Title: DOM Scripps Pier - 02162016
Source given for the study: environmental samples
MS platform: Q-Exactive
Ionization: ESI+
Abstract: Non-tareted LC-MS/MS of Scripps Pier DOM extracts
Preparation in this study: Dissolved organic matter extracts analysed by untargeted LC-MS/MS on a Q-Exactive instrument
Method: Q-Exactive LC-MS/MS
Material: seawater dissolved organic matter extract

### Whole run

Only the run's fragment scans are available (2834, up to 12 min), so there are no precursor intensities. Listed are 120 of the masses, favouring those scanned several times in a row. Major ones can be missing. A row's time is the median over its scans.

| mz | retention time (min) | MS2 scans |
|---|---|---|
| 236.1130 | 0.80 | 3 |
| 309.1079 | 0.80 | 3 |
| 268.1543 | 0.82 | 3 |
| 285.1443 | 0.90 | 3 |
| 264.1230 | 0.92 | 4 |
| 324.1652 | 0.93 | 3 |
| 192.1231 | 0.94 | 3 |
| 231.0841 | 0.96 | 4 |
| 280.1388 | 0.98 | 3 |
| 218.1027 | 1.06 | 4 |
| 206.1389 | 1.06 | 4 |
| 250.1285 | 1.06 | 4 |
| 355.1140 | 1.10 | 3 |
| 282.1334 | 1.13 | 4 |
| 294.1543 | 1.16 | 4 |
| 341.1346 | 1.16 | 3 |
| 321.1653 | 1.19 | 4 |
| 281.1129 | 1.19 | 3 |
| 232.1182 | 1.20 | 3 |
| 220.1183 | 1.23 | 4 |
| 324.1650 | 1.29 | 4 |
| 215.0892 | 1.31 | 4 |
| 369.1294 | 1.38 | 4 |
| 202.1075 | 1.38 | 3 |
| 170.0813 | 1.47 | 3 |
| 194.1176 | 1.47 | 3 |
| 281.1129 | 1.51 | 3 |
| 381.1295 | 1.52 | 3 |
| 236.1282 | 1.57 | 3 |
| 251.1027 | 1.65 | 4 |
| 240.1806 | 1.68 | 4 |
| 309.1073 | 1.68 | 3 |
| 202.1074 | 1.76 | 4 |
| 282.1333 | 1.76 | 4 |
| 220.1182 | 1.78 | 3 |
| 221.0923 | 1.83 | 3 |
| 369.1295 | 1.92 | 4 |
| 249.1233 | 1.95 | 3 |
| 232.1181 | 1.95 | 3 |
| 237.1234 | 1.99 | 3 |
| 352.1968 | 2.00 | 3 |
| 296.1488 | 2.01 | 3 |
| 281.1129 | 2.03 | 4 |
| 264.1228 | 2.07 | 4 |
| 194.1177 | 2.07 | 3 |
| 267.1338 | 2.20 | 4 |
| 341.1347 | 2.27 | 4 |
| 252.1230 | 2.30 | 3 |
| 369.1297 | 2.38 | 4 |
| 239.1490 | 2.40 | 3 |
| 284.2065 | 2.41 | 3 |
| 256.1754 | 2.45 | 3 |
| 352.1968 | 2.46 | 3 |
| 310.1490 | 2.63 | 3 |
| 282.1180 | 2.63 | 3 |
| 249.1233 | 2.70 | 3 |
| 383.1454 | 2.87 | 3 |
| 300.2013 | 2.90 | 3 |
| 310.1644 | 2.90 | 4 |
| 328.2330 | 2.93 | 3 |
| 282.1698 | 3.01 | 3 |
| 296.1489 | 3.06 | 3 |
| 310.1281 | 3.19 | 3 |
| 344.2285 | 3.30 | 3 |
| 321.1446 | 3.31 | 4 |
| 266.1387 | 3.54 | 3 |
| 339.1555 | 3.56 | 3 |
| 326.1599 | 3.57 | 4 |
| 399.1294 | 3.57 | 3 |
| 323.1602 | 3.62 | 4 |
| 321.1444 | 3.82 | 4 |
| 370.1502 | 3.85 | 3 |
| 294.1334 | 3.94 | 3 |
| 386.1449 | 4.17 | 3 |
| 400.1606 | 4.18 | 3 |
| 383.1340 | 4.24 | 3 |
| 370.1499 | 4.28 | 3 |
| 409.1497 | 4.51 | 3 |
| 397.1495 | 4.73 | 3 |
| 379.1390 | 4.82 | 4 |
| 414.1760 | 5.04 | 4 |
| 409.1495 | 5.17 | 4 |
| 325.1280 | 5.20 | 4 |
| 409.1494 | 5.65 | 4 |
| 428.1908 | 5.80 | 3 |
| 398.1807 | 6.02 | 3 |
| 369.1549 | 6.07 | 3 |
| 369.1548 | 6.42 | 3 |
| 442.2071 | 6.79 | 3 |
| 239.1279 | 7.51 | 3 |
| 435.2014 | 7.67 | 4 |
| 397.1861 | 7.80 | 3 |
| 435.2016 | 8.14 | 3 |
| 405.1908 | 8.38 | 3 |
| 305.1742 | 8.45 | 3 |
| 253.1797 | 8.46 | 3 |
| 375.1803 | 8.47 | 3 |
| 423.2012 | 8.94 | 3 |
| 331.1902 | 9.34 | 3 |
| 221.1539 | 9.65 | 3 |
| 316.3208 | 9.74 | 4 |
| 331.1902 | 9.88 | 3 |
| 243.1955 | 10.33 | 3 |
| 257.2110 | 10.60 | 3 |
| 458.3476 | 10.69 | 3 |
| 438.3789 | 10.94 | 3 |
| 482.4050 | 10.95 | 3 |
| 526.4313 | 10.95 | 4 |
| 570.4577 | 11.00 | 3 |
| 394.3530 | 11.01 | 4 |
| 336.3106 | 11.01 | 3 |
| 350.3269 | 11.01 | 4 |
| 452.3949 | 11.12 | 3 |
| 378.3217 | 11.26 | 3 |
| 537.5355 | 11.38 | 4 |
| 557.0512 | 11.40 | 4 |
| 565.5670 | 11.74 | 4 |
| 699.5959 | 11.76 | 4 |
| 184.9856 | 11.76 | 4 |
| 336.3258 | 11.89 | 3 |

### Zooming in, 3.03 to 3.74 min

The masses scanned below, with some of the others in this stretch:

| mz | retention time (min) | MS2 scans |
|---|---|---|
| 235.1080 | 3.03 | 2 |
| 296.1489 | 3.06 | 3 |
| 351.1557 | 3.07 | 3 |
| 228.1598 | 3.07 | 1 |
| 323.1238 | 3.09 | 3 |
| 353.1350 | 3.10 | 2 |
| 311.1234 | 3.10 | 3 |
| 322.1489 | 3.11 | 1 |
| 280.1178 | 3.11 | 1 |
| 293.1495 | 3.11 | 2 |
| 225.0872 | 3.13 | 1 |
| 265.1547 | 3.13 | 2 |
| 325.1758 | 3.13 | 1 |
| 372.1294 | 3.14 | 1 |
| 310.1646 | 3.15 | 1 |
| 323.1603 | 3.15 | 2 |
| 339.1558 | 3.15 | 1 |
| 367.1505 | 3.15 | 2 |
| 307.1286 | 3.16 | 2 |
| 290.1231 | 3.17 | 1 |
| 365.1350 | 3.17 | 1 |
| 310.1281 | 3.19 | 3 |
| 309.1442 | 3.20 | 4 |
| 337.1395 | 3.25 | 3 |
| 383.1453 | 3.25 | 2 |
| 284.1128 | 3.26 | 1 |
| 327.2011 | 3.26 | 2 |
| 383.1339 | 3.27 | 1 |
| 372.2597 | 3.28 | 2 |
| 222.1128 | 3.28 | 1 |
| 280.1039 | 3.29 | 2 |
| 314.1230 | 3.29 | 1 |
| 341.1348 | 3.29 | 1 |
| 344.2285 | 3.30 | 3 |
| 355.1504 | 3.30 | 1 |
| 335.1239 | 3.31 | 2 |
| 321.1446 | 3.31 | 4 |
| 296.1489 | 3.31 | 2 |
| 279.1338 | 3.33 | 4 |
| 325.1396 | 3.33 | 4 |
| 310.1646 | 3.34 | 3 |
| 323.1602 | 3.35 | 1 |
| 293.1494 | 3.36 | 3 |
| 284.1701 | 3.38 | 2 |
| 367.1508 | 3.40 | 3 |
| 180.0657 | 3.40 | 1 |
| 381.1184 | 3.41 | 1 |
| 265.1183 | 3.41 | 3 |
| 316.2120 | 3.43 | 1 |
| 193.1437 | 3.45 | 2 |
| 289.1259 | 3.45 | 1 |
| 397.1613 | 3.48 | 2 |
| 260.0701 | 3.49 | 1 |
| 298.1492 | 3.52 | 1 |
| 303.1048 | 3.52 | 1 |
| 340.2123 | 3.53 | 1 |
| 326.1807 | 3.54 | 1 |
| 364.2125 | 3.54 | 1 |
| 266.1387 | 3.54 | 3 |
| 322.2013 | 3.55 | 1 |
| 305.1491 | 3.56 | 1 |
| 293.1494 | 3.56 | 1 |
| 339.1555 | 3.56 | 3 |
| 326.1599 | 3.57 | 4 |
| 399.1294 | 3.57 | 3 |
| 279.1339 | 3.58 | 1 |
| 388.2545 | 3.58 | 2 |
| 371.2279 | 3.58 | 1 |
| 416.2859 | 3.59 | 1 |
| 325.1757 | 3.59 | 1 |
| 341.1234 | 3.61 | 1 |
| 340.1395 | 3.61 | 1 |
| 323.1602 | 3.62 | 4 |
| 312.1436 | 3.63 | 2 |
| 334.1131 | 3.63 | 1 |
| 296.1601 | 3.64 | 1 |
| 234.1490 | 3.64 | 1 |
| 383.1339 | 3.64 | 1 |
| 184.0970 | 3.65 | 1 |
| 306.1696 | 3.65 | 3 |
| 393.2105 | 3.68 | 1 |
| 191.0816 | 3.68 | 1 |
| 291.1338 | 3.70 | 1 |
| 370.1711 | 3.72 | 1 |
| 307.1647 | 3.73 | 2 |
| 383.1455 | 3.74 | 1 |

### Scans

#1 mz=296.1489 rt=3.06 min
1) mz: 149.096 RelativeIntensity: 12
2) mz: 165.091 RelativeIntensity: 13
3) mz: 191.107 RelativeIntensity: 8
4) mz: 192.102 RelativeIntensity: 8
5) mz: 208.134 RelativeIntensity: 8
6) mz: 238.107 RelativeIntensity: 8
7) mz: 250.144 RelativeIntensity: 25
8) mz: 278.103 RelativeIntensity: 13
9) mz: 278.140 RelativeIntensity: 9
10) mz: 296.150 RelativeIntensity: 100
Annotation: Likely formula C15H21NO5 ([M+H]+, ion C15H22NO5+). Estimated probability 0.87.
Peaks: 149.096 C10H13O+; 165.091 C10H13O2+; 191.107 C12H15O2+; 192.102 C11H14NO2+; 208.134 C12H18NO2+; 238.107 C12H16NO4+; 250.144 C14H20NO3+; 278.140 C15H20NO4+; 296.150 C15H22NO5+ (precursor)

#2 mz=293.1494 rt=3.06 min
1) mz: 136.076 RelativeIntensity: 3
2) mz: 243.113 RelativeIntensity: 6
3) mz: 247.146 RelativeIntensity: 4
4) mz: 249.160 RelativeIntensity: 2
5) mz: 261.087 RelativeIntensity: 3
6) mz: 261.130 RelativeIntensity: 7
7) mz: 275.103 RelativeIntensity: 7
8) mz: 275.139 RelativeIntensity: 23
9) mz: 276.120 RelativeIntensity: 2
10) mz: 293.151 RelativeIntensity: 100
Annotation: Likely formula C15H20N2O4 ([M+H]+, ion C15H21N2O4+). Estimated probability 0.81.
Peaks: 136.076 C8H10NO+; 243.113 C14H15N2O2+; 249.160 C14H21N2O2+; 275.139 C15H19N2O3+; 293.151 C15H21N2O4+ (precursor)

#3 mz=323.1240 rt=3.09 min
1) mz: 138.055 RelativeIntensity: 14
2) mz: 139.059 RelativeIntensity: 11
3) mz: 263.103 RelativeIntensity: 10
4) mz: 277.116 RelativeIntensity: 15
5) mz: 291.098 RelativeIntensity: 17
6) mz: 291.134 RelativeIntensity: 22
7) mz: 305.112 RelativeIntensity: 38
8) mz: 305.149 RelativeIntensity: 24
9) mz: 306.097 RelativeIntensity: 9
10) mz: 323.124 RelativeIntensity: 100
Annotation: Ion formula probably C15H19N2O6+.

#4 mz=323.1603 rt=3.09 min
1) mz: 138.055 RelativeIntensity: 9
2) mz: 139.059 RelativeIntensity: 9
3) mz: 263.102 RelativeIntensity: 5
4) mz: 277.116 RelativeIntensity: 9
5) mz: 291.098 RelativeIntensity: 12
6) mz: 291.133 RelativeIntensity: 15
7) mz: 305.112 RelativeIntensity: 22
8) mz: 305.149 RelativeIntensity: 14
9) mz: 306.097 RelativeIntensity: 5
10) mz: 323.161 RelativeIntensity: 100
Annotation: Ion formula probably C16H23N2O5+. Estimated probability 0.81.
Peaks: 138.055 C7H8NO2+; 291.133 C15H19N2O4+; 305.149 C16H21N2O4+; 323.161 C16H23N2O5+ (precursor)

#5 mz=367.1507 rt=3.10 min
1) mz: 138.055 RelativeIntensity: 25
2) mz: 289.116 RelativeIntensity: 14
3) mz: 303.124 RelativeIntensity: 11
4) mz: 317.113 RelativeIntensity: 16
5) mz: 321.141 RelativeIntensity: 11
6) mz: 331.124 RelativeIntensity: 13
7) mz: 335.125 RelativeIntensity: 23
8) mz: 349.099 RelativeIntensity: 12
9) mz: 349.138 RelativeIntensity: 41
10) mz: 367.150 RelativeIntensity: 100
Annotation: Ion formula probably C17H23N2O7+. Estimated probability 0.54.
Peaks: 138.055 C7H8NO2+; 289.116 C12H19NO7+•; 317.113 C16H17N2O5+; 335.125 C16H19N2O6+; 367.150 C17H23N2O7+ (precursor)

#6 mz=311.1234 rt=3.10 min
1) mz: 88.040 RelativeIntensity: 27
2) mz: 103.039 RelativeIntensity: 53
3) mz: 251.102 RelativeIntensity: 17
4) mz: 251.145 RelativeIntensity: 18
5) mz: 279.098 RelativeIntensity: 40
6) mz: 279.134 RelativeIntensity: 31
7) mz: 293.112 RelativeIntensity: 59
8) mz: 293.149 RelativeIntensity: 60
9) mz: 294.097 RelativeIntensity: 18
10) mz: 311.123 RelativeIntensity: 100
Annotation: Composition C14H19N2O6+; not identified further. A better scan would help confirm this. Estimated probability 0.94.
Peaks: 88.040 C3H6NO2+; 103.039 C4H7O3+; 251.102 C12H15N2O4+; 279.098 C13H15N2O5+; 294.097 C14H16NO6+; 311.123 C14H19N2O6+ (precursor)

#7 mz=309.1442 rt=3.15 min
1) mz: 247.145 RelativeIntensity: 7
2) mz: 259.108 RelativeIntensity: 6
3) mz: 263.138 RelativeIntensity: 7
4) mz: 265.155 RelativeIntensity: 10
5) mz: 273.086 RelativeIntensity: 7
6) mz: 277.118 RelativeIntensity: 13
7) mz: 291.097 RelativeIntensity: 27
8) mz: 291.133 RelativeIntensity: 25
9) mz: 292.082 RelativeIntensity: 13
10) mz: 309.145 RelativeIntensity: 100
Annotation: Ion formula probably C15H21N2O5+. A better scan would help confirm this. Estimated probability 0.87.
Peaks: 247.145 C14H19N2O2+; 259.108 C14H15N2O3+; 265.155 C14H21N2O3+; 277.118 C14H17N2O4+; 291.133 C15H19N2O4+; 309.145 C15H21N2O5+ (precursor)

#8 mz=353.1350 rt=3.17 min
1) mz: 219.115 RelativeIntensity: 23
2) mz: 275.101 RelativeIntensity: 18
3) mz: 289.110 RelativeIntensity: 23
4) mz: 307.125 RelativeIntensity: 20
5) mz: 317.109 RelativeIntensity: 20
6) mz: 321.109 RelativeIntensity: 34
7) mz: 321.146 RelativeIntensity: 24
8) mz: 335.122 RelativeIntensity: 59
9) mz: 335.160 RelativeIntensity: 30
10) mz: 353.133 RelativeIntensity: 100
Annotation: Ion formula probably C16H21N2O7+. A better scan would help confirm this.

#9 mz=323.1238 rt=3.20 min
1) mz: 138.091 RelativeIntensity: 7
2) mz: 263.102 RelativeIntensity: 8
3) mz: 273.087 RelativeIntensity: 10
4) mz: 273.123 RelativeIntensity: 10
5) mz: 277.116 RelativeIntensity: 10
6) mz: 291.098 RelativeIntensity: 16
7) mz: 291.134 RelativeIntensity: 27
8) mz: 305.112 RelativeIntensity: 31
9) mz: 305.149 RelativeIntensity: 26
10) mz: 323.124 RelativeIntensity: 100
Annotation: Ion formula probably C15H19N2O6+.

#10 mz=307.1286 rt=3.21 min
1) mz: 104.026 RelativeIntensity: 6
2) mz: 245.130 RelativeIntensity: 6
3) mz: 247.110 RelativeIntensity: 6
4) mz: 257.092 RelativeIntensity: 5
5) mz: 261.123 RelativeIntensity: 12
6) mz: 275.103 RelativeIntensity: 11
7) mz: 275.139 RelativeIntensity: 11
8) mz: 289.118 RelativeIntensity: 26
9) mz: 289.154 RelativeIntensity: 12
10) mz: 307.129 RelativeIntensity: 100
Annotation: Ion formula probably C15H19N2O5+. Estimated probability 0.85.
Peaks: 104.026 C7H4O+•; 257.092 C14H13N2O3+; 275.103 C14H15N2O4+; 289.118 C15H17N2O4+; 307.129 C15H19N2O5+ (precursor)

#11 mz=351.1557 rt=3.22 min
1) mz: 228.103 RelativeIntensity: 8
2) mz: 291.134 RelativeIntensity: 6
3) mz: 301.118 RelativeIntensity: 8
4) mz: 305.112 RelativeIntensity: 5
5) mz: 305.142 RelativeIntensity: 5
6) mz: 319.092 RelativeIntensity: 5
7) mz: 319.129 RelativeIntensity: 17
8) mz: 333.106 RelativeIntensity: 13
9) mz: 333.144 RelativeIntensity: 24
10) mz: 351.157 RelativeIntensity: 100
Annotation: Ion formula probably C17H23N2O6+. Estimated probability 0.85.
Peaks: 228.103 C14H14NO2+; 291.134 C15H19N2O4+; 301.118 C16H17N2O4+; 305.112 C15H17N2O5+; 319.129 C16H19N2O5+; 333.144 C17H21N2O5+; 351.157 C17H23N2O6+ (precursor)

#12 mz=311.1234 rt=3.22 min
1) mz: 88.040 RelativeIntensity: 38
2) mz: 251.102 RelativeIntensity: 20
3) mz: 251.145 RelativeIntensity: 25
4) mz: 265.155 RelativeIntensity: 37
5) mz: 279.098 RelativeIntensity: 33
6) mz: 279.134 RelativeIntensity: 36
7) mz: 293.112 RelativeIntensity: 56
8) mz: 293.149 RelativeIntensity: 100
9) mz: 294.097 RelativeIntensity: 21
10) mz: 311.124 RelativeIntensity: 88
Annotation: Ion formula probably C14H19N2O6+. This spectrum alone may not be enough to confirm it.

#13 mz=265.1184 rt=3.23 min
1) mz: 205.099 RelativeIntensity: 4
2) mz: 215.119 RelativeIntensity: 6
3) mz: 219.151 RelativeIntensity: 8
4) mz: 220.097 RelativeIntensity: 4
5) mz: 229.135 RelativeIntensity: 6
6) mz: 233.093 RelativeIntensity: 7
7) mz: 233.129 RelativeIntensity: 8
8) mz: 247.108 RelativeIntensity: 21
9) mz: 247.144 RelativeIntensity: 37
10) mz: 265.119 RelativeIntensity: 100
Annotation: Composition C13H17N2O4+; not identified further.

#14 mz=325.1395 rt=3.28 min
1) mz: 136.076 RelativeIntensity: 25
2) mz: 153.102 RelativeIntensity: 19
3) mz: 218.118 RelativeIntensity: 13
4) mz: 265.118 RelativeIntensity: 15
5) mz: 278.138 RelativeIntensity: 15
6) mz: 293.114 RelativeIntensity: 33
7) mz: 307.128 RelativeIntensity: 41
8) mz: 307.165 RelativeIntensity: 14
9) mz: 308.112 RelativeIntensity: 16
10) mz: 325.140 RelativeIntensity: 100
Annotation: Composition C15H21N2O6+; not identified further. Estimated probability 0.99.
Peaks: 136.076 C8H10NO+; 153.102 C8H13N2O+; 218.118 C13H16NO2+; 265.118 C13H17N2O4+; 293.114 C14H17N2O5+; 308.112 C15H18NO6+; 325.140 C15H21N2O6+ (precursor)

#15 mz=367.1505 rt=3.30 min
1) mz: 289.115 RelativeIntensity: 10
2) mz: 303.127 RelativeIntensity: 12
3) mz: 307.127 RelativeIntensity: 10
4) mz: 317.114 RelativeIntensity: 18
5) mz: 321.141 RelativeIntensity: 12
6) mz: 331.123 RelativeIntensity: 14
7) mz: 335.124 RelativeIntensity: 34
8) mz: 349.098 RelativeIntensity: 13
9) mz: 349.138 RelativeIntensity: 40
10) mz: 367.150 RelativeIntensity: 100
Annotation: Losses from the precursor: CH4O to 335.124.

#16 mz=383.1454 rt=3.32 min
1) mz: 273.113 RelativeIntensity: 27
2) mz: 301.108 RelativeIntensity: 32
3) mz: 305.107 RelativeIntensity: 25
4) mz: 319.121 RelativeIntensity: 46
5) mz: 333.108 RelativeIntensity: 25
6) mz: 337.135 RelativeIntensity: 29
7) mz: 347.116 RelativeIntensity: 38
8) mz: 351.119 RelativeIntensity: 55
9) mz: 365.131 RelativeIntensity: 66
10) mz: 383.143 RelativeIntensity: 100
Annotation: Losses from the precursor: CH4O to 351.119.

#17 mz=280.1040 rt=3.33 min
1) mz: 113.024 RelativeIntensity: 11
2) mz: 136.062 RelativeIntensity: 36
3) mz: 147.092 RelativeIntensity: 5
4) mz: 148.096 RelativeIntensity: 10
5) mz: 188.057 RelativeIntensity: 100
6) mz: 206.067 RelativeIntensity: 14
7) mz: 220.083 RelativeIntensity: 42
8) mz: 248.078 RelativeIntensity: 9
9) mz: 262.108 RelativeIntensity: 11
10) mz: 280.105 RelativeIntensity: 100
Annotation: Likely formula C11H13N5O4 ([M+H]+, ion C11H14N5O4+). Estimated probability 0.96. Likely class: Carboxylic acids and derivatives.
Candidates for C11H13N5O4 [M+H]+, with the chance of each: COC(=O)CC(Nc1ncnc2nc[nH]c12)C(=O)OC (in silico) (17%); none of these (83%)
Peaks: 113.024 C5H5O3+; 136.062 C5H6N5+; 147.092 C9H11N2+; 188.057 C8H6N5O+; 206.067 C8H8N5O2+; 220.083 C9H10N5O2+; 248.078 C10H10N5O3+; 280.105 C11H14N5O4+ (precursor)

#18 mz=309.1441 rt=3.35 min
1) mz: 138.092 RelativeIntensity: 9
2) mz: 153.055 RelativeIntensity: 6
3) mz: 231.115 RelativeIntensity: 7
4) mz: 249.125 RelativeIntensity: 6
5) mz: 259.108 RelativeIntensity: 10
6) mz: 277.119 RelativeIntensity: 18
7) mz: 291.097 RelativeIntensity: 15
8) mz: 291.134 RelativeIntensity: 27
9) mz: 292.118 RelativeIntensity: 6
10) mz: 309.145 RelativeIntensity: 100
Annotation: Ion formula probably C15H21N2O5+. Estimated probability 0.76.
Peaks: 138.092 C8H12NO+; 153.055 C8H9O3+; 259.108 C14H15N2O3+; 277.119 C14H17N2O4+; 291.134 C15H19N2O4+; 292.118 C15H18NO5+; 309.145 C15H21N2O5+ (precursor)

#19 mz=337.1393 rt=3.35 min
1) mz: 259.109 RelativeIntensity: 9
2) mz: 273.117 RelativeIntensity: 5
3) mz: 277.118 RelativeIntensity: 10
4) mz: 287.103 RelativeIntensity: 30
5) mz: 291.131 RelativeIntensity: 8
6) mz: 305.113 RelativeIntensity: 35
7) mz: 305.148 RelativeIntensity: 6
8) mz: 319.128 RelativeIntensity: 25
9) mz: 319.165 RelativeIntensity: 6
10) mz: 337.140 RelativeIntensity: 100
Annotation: Composition C16H21N2O6+; not identified further. Estimated probability 0.95.
Peaks: 277.118 C14H17N2O4+; 287.103 C15H15N2O4+; 305.113 C15H17N2O5+; 337.140 C16H21N2O6+ (precursor)

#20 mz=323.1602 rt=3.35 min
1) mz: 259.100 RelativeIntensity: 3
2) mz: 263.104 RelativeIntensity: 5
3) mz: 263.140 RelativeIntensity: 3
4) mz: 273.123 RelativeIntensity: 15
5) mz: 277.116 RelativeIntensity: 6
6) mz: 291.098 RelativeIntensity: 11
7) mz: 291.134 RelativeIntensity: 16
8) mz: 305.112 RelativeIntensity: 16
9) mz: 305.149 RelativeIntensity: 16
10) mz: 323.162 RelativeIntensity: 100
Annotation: Ion formula probably C16H23N2O5+. Estimated probability 0.81.
Peaks: 263.104 C13H15N2O4+; 263.140 C14H19N2O3+; 273.123 C15H17N2O3+; 291.134 C15H19N2O4+; 305.149 C16H21N2O4+; 323.162 C16H23N2O5+ (precursor)

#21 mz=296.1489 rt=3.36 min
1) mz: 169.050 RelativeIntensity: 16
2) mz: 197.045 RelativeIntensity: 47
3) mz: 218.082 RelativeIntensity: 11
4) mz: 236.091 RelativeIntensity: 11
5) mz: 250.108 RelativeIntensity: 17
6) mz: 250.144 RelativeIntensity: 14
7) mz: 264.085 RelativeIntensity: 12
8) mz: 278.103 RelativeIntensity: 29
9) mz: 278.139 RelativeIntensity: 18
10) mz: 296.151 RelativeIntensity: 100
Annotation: Likely formula C15H21NO5 ([M+H]+, ion C15H22NO5+). Estimated probability 0.80.
Peaks: 169.050 C8H9O4+; 197.045 C9H9O5+; 218.082 C12H12NO3+; 236.091 C12H14NO4+; 250.108 C13H16NO4+; 250.144 C14H20NO3+; 278.139 C15H20NO4+; 296.151 C15H22NO5+ (precursor)

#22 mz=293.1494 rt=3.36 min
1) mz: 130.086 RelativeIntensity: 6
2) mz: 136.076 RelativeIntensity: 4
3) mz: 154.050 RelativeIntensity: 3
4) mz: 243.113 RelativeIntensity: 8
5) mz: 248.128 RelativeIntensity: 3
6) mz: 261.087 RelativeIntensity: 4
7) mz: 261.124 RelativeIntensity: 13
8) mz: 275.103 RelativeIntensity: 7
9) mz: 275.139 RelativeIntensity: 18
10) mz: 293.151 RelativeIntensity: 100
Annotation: Ion formula probably C15H21N2O4+. Estimated probability 0.65.
Peaks: 130.086 C6H12NO2+; 136.076 C8H10NO+; 154.050 C7H8NO3+; 243.113 C14H15N2O2+; 248.128 C14H18NO3+; 261.124 C14H17N2O3+; 275.139 C15H19N2O3+; 293.151 C15H21N2O4+ (precursor)

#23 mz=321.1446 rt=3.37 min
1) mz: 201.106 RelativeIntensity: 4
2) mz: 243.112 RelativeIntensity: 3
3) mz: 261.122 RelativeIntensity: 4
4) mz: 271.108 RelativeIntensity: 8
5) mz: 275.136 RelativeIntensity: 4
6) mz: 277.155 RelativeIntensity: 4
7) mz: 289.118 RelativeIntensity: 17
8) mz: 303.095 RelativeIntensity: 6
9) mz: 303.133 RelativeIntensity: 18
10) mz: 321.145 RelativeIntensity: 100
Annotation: Composition C16H21N2O5+; not identified further. Estimated probability 1.00.
Peaks: 243.112 C14H15N2O2+; 271.108 C15H15N2O3+; 277.155 C15H21N2O3+; 289.118 C15H17N2O4+; 303.133 C16H19N2O4+; 321.145 C16H21N2O5+ (precursor)

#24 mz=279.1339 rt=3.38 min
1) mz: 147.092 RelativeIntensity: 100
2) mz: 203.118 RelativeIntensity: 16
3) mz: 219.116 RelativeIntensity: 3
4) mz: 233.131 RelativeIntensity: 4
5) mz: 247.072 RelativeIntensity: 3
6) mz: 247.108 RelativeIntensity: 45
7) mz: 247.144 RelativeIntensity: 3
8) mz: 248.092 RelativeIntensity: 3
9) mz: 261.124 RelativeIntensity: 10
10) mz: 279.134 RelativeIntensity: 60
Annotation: Composition C14H19N2O4+; not identified further. Estimated probability 0.99. Likely class: Nucleoside and nucleotide analogues.
Peaks: 147.092 C9H11N2+; 203.118 C12H15N2O+; 247.108 C13H15N2O3+; 261.124 C14H17N2O3+; 279.134 C14H19N2O4+ (precursor)

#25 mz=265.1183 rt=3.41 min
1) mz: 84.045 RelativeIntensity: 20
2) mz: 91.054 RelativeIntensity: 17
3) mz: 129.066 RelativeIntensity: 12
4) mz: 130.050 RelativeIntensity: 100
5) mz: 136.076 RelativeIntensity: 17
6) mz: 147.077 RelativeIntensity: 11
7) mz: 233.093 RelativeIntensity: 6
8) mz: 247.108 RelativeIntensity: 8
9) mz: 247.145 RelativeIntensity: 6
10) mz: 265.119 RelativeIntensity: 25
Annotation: Phenylacetylglutamine, C13H16N2O4, [M+H]+, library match (level 2). SMILES N=C(O)CCC(N=C(O)Cc1ccccc1)C(=O)O. Belongs to Organic acids and derivatives > Carboxylic acids and derivatives.
Peaks: 84.045 C4H6NO+; 91.054 C7H7+ benzyl/tropylium; 129.066 C5H9N2O2+; 130.050 C5H8NO3+ from *C(CCC(=N)O)C(=O)O; 136.076 C8H10NO+ from *N=C(O)Cc1ccccc1; 147.077 C5H11N2O3+; 247.108 C13H15N2O3+; 265.119 C13H17N2O4+ (precursor)

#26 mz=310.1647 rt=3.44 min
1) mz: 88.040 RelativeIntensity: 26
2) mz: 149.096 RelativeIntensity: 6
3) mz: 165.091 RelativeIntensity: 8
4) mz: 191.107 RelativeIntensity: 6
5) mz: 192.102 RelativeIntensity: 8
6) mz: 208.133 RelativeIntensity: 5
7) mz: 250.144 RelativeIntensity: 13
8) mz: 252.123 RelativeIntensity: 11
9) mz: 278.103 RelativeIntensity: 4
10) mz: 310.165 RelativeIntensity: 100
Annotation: Composition C16H24NO5+; not identified further. Estimated probability 1.00.
Peaks: 88.040 C3H6NO2+; 149.096 C10H13O+; 165.091 C10H13O2+; 191.107 C12H15O2+; 192.102 C11H14NO2+; 208.133 C12H18NO2+; 250.144 C14H20NO3+; 252.123 C13H18NO4+; 310.165 C16H24NO5+ (precursor)

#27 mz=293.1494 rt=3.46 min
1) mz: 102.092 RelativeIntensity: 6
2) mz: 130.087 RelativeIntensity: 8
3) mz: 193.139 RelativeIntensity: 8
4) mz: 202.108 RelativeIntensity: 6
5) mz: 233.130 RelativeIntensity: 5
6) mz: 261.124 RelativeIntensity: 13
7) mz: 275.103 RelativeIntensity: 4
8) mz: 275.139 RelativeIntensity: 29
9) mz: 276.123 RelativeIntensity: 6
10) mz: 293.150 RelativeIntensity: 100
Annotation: Composition C15H21N2O4+; not identified further. May be an in-source fragment. Estimated probability 1.00.
Peaks: 102.092 C5H12NO+; 130.087 C6H12NO2+; 202.108 C9H16NO4+; 261.124 C14H17N2O3+; 275.139 C15H19N2O3+; 276.123 C15H18NO4+; 293.150 C15H21N2O4+ (precursor)

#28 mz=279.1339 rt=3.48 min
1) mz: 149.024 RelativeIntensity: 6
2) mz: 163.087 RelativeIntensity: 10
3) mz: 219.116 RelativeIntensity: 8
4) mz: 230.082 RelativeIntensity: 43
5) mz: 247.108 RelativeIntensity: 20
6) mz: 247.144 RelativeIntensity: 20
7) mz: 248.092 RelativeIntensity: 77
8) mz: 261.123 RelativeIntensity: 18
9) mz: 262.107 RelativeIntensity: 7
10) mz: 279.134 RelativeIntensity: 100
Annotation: Composition C14H19N2O4+; not identified further. Estimated probability 0.91.
Peaks: 149.024 C8H5O3+; 163.087 C9H11N2O+; 230.082 C13H12NO3+; 247.108 C13H15N2O3+; 248.092 C13H14NO4+; 261.123 C14H17N2O3+; 262.107 C14H16NO4+; 279.134 C14H19N2O4+ (precursor)

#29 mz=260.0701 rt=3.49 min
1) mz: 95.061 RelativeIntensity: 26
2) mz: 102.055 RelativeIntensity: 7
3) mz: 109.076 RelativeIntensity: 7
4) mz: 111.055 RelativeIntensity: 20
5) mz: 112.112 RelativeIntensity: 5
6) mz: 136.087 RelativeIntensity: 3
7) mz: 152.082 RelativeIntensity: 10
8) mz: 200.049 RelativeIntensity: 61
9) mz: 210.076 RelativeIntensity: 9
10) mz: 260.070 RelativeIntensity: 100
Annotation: Likely formula C9H13N3O4S ([M+H]+, ion C9H14N3O4S+). Estimated probability 0.77. Likely class: Carboxylic acids and derivatives.
Peaks: 95.061 C5H7N2+; 102.055 C4H8NO2+; 109.076 C6H9N2+; 111.055 C5H7N2O+; 112.112 C7H14N+; 136.087 C7H10N3+; 152.082 C7H10N3O+; 200.049 C7H10N3O2S+; 260.070 C9H14N3O4S+ (precursor)

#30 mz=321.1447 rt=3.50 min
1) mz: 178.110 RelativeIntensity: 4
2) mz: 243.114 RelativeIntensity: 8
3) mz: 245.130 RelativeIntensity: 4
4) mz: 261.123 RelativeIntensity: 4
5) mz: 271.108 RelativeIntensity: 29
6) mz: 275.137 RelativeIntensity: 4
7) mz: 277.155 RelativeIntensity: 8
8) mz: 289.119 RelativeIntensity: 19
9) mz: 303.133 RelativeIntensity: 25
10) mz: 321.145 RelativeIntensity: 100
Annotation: Composition C16H21N2O5+; not identified further. Estimated probability 1.00.
Peaks: 178.110 C10H14N2O+•; 261.123 C14H17N2O3+; 271.108 C15H15N2O3+; 277.155 C15H21N2O3+; 289.119 C15H17N2O4+; 303.133 C16H19N2O4+; 321.145 C16H21N2O5+ (precursor)

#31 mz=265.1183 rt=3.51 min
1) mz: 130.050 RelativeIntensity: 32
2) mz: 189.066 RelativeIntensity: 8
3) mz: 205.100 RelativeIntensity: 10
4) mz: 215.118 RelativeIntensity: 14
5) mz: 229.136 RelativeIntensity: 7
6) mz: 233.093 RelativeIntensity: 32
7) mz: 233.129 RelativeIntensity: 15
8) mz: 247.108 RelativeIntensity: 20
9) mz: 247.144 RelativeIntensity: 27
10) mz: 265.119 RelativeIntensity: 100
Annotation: Composition C13H17N2O4+; not identified further. Estimated probability 1.00.
Peaks: 130.050 C5H8NO3+; 189.066 C10H9N2O2+; 233.093 C12H13N2O3+; 247.108 C13H15N2O3+; 265.119 C13H17N2O4+ (precursor)

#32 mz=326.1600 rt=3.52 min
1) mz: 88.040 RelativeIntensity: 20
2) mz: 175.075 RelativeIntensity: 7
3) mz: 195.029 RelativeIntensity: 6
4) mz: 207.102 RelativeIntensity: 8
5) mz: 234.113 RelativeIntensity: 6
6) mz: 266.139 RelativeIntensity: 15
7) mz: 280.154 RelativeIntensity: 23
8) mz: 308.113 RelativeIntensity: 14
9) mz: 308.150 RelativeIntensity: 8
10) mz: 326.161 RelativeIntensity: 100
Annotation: Likely formula C16H23NO6 ([M+H]+, ion C16H24NO6+). Estimated probability 0.83.
Peaks: 88.040 C3H6NO2+; 175.075 C11H11O2+; 195.029 C9H7O5+; 207.102 C12H15O3+; 234.113 C13H16NO3+; 266.139 C14H20NO4+; 280.154 C15H22NO4+; 308.150 C16H22NO5+; 326.161 C16H24NO6+ (precursor)

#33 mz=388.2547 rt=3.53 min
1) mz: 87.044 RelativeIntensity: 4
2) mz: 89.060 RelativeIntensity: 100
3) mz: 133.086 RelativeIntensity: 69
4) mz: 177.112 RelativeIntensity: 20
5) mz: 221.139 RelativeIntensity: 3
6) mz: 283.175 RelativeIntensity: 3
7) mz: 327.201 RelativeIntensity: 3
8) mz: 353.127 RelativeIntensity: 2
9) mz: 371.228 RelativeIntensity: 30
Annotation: C16H34O9, seen as [M+NH4]+; assigned to Octaethylene glycol, OCCOCCOCCOCCOCCOCCOCCOCCO. Estimated probability 0.91. Likely class: Organooxygen compounds.
Candidates for C16H34O9 [M+NH4]+, with the chance of each: Octaethylene glycol, OCCOCCOCCOCCOCCOCCOCCOCCO (91%); none of these (9%)
Peaks: 89.060 C4H9O2+ from *CCOCCO; 133.086 C6H13O3+ from *CCOCCOCCO; 177.112 C8H17O4+ from *CCOCCOCCOCCO; 371.228 C16H35O9+

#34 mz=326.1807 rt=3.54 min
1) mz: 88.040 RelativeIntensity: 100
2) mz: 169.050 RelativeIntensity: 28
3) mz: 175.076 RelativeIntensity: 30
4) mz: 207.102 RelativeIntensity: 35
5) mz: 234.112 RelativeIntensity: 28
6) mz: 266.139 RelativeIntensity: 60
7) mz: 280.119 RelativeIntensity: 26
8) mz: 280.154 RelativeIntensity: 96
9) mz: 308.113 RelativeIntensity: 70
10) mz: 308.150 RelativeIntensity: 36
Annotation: Small ions: 88.040 C3H6NO2+.

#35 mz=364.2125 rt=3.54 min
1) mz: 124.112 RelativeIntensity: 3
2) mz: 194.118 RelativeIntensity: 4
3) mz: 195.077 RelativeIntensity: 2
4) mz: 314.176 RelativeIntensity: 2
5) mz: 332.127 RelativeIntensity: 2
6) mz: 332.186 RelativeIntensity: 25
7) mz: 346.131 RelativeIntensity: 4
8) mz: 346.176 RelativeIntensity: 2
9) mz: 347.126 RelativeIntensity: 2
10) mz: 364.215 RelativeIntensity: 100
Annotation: Losses from the precursor: CH4O to 332.186. Ranked ion formulas (unconfirmed): C20H30NO5+ 0.91. The first would be C20H29NO5 as [M+H]+. Under C20H30NO5+: peaks explained: 332.186 C19H26NO4+, 314.176 C19H24NO3+, 194.118 C11H16NO2+, 124.112 C8H14N+.

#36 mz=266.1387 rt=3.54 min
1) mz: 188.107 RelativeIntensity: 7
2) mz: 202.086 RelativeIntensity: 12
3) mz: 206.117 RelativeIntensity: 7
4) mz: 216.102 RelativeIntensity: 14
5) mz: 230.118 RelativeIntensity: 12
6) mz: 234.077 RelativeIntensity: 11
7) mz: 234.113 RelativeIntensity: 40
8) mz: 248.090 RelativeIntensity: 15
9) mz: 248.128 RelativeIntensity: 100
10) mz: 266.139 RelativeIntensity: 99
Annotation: Composition C14H20NO4+; not identified further. Estimated probability 1.00.
Peaks: 188.107 C12H14NO+; 202.086 C12H12NO2+; 206.117 C12H16NO2+; 216.102 C13H14NO2+; 230.118 C14H16NO2+; 234.113 C13H16NO3+; 248.128 C14H18NO3+; 266.139 C14H20NO4+ (precursor)

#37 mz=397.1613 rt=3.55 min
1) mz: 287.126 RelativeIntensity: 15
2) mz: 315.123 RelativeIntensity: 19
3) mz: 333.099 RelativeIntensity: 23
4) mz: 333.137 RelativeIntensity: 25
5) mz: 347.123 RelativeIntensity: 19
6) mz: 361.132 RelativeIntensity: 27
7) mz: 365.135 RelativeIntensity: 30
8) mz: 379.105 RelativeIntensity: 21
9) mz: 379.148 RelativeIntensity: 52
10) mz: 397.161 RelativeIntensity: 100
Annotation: Losses from the precursor: CH4O to 365.135.

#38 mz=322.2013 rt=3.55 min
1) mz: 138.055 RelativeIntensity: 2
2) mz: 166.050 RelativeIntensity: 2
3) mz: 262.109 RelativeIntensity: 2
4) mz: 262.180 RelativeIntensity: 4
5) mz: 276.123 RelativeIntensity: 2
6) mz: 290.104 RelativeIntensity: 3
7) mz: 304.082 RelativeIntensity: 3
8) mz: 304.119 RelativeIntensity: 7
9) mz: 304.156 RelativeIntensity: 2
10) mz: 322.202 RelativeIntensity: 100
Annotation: Ion formula probably C18H28NO4+. This spectrum alone may not be enough to confirm it.

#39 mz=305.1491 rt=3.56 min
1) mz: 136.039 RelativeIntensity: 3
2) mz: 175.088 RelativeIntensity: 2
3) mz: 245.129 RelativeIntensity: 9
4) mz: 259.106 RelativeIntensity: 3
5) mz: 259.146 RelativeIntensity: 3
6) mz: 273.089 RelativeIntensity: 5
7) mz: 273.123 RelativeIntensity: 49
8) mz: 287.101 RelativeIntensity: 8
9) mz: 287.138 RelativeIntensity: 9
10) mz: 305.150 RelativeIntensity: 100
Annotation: Likely formula C16H20N2O4 ([M+H]+, ion C16H21N2O4+). Estimated probability 0.86.
Candidates for C16H20N2O4 [M+H]+, with the chance of each: Tomaymycin, CC=C1CC2C(OC)Nc3cc(O)c(OC)cc3C(=O)N2C1 (42%); none of these (58%)
Peaks: 136.039 C7H6NO2+; 245.129 C14H17N2O2+; 273.123 C15H17N2O3+; 287.138 C16H19N2O3+; 305.150 C16H21N2O4+ (precursor)

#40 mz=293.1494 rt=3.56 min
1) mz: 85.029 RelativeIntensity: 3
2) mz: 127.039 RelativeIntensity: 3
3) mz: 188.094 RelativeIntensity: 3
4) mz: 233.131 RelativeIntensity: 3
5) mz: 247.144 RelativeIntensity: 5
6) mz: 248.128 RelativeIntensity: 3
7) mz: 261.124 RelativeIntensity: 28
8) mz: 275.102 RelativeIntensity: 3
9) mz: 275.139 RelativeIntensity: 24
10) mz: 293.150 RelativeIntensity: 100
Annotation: Composition C15H21N2O4+; not identified further. Estimated probability 1.00.
Peaks: 85.029 C4H5O2+; 127.039 C6H7O3+; 247.144 C14H19N2O2+; 248.128 C14H18NO3+; 261.124 C14H17N2O3+; 275.139 C15H19N2O3+; 293.150 C15H21N2O4+ (precursor)

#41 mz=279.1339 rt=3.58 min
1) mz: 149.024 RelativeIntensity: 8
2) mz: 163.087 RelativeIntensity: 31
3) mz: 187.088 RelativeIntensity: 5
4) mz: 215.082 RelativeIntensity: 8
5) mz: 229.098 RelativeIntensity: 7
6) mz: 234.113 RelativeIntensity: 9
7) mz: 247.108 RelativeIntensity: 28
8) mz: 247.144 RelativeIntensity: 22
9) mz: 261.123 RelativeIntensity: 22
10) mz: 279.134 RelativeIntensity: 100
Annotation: Ion formula probably C14H19N2O4+. Estimated probability 0.89.
Peaks: 149.024 C8H5O3+; 163.087 C9H11N2O+; 215.082 C12H11N2O2+; 229.098 C13H13N2O2+; 234.113 C13H16NO3+; 247.108 C13H15N2O3+; 261.123 C14H17N2O3+; 279.134 C14H19N2O4+ (precursor)

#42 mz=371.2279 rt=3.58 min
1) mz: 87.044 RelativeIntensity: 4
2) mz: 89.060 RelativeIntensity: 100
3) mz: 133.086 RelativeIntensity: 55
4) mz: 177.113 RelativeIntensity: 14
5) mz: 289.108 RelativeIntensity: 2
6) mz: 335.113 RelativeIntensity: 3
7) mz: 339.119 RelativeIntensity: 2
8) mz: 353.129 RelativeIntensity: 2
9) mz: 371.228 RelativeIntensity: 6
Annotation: Comes out with scan 33, and together they fit one molecule, C16H34O9, as [M+NH4]+ there and [M+H]+ here. C16H34O9, seen as [M+H]+; assigned to Octaethylene glycol, OCCOCCOCCOCCOCCOCCOCCOCCO. Estimated probability 0.90. Likely class: Organooxygen compounds.
Candidates for C16H34O9 [M+H]+, with the chance of each: Octaethylene glycol, OCCOCCOCCOCCOCCOCCOCCOCCO (90%); none of these (10%)
Peaks: 89.060 C4H9O2+ from *CCOCCO; 133.086 C6H13O3+ from *CCOCCOCCO; 177.113 C8H17O4+ from *CCOCCOCCOCCO; 371.228 C16H35O9+ (precursor)

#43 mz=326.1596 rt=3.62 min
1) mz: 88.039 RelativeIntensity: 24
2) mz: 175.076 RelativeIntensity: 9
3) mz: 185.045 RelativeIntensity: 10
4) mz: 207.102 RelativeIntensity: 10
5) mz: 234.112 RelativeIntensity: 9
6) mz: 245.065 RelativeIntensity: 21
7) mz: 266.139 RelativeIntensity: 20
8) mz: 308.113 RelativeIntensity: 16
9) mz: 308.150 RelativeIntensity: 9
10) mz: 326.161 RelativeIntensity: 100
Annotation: Ion formula probably C16H24NO6+. Estimated probability 0.88.
Peaks: 88.039 C3H6NO2+; 175.076 C11H11O2+; 185.045 C8H9O5+; 207.102 C12H15O3+; 234.112 C13H16NO3+; 266.139 C14H20NO4+; 308.150 C16H22NO5+; 326.161 C16H24NO6+ (precursor)

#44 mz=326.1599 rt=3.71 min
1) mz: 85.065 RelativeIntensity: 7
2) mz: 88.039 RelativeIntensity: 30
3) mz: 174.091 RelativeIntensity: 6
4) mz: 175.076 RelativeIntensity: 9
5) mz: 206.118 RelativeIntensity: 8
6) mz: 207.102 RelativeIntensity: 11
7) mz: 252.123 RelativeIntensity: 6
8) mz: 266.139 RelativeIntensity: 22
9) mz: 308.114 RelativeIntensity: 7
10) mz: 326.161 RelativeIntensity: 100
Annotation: Likely formula C16H23NO6 ([M+H]+, ion C16H24NO6+). Estimated probability 0.87. Likely class: Carboxylic acids and derivatives.
Peaks: 85.065 C5H9O+; 88.039 C3H6NO2+; 174.091 C11H12NO+; 175.076 C11H11O2+; 206.118 C12H16NO2+; 207.102 C12H15O3+; 252.123 C13H18NO4+; 266.139 C14H20NO4+; 326.161 C16H24NO6+ (precursor)

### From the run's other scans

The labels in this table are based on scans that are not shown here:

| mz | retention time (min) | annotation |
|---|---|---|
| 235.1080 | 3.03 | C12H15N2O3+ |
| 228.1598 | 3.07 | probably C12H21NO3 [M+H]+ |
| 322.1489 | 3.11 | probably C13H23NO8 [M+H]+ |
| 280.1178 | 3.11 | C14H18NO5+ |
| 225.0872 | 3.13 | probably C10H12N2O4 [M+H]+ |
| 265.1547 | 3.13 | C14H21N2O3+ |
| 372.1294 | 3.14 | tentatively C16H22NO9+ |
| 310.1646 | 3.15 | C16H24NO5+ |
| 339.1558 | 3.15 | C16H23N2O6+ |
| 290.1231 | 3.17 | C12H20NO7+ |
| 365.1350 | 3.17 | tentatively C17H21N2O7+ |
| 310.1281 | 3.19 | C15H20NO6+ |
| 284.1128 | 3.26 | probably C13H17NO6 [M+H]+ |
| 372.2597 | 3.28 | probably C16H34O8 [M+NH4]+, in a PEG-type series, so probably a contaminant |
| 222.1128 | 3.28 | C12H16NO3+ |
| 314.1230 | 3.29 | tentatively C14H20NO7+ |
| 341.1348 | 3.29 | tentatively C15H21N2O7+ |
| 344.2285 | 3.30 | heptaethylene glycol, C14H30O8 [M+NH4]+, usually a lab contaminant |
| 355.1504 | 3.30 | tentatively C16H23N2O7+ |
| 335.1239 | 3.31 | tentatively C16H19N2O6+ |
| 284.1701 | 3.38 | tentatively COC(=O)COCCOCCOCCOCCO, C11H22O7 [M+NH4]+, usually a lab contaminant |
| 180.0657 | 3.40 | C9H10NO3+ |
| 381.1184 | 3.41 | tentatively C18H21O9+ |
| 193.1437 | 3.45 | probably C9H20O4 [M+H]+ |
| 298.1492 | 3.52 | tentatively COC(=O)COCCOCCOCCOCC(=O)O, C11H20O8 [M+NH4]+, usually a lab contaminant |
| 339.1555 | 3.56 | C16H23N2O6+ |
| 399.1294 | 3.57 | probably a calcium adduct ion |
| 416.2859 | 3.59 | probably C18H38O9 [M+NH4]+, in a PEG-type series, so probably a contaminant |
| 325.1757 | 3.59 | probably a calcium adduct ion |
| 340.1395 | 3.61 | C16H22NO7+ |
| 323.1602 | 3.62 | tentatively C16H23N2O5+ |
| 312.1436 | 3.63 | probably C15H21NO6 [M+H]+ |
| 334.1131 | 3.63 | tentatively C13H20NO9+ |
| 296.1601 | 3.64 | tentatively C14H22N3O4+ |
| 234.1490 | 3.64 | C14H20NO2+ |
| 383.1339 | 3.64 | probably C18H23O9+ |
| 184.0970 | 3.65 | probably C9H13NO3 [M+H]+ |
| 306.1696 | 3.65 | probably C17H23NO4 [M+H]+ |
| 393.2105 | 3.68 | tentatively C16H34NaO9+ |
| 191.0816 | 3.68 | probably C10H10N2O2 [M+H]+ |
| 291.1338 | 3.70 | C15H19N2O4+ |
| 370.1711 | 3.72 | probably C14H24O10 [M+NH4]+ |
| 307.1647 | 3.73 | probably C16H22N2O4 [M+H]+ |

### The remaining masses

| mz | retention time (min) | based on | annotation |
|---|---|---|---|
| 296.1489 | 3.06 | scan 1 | probably C15H21NO5 [M+H]+ |
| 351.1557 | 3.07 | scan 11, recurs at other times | tentatively C17H23N2O6+ (perhaps background, or a peak's tail) |
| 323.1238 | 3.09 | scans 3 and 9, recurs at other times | tentatively C15H19N2O6+ (perhaps background, or a peak's tail) |
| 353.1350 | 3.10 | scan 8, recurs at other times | tentatively C16H21N2O7+ (perhaps background, or a peak's tail) |
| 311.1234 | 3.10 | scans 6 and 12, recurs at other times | probably C14H19N2O6+ (perhaps background, or a peak's tail) |
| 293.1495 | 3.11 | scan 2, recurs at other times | probably C15H20N2O4 [M+H]+ (perhaps background, or a peak's tail) |
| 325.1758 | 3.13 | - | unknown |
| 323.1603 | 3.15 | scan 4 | tentatively C16H23N2O5+ |
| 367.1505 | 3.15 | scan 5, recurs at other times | tentatively C17H23N2O7+ (perhaps background, or a peak's tail) |
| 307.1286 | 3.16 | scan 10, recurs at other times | tentatively C15H19N2O5+ (perhaps background, or a peak's tail) |
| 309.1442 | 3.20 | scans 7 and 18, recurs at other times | tentatively C15H21N2O5+ (perhaps background, or a peak's tail) |
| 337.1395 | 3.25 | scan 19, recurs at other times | C16H21N2O6+ (perhaps background, or a peak's tail) |
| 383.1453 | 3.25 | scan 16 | unknown |
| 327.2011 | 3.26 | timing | probably [M+H]+ of the molecule that gives 344.2285 (heptaethylene glycol), usually a lab contaminant |
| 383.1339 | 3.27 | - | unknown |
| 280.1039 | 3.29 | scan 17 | probably C11H13N5O4 [M+H]+ |
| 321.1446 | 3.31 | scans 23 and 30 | C16H21N2O5+ |
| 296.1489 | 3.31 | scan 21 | probably C15H21NO5 [M+H]+ |
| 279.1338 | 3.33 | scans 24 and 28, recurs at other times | C14H19N2O4+ (perhaps background, or a peak's tail) |
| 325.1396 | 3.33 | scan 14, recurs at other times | C15H21N2O6+ (perhaps background, or a peak's tail) |
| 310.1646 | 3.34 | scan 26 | C16H24NO5+ |
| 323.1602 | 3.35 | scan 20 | tentatively C16H23N2O5+ |
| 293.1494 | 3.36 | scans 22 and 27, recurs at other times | tentatively C15H21N2O4+ (perhaps background, or a peak's tail) |
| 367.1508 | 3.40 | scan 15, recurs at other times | unknown (perhaps background, or a peak's tail) |
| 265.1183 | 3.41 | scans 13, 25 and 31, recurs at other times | putatively Phenylacetylglutamine, C13H16N2O4 [M+H]+ (perhaps background, or a peak's tail) |
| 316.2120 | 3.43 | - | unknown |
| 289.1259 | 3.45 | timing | probably [M+Na]+ of the molecule that gives 284.1701 (tentatively COC(=O)COCCOCCOCCOCCO), usually a lab contaminant |
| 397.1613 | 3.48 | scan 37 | unknown |
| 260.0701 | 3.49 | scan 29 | probably C9H13N3O4S [M+H]+ |
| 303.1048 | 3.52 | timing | probably [M+Na]+ of the molecule that gives 298.1492 (tentatively COC(=O)COCCOCCOCCOCC(=O)O), usually a lab contaminant |
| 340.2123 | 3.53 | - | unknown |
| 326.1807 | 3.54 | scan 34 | unknown |
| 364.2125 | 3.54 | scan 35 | unknown |
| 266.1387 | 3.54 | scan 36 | C14H20NO4+ |
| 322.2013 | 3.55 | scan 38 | tentatively C18H28NO4+ |
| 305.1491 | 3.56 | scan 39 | probably C16H20N2O4 [M+H]+ |
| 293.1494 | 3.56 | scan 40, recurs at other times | C15H21N2O4+ (perhaps background, or a peak's tail) |
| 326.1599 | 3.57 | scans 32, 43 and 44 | probably C16H23NO6 [M+H]+ |
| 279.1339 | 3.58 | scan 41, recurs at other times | tentatively C14H19N2O4+ (perhaps background, or a peak's tail) |
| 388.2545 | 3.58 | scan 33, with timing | probably [M+NH4]+ of the molecule that gives 371.2279 (Octaethylene glycol), usually a lab contaminant |
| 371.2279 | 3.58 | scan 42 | Octaethylene glycol, C16H34O9 [M+H]+, usually a lab contaminant |
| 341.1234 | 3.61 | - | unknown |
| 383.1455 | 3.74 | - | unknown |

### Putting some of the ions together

- At 3.30 min, 2 masses probably come from one molecule, heptaethylene glycol (C14H30O8), usually a lab contaminant: 344.2285 [M+NH4]+ and 327.2011 [M+H]+.
- At 3.38 min, 2 masses probably come from one molecule, tentatively COC(=O)COCCOCCOCCOCCO (C11H22O7), usually a lab contaminant: 284.1701 [M+NH4]+ and 289.1259 [M+Na]+.
- At 3.52 min, 2 masses probably come from one molecule, tentatively COC(=O)COCCOCCOCCOCC(=O)O (C11H20O8), usually a lab contaminant: 298.1492 [M+NH4]+ and 303.1048 [M+Na]+.
- At 3.58 min, 2 masses probably come from one molecule, Octaethylene glycol (C16H34O9), usually a lab contaminant: 371.2279 [M+H]+ and 388.2545 [M+NH4]+.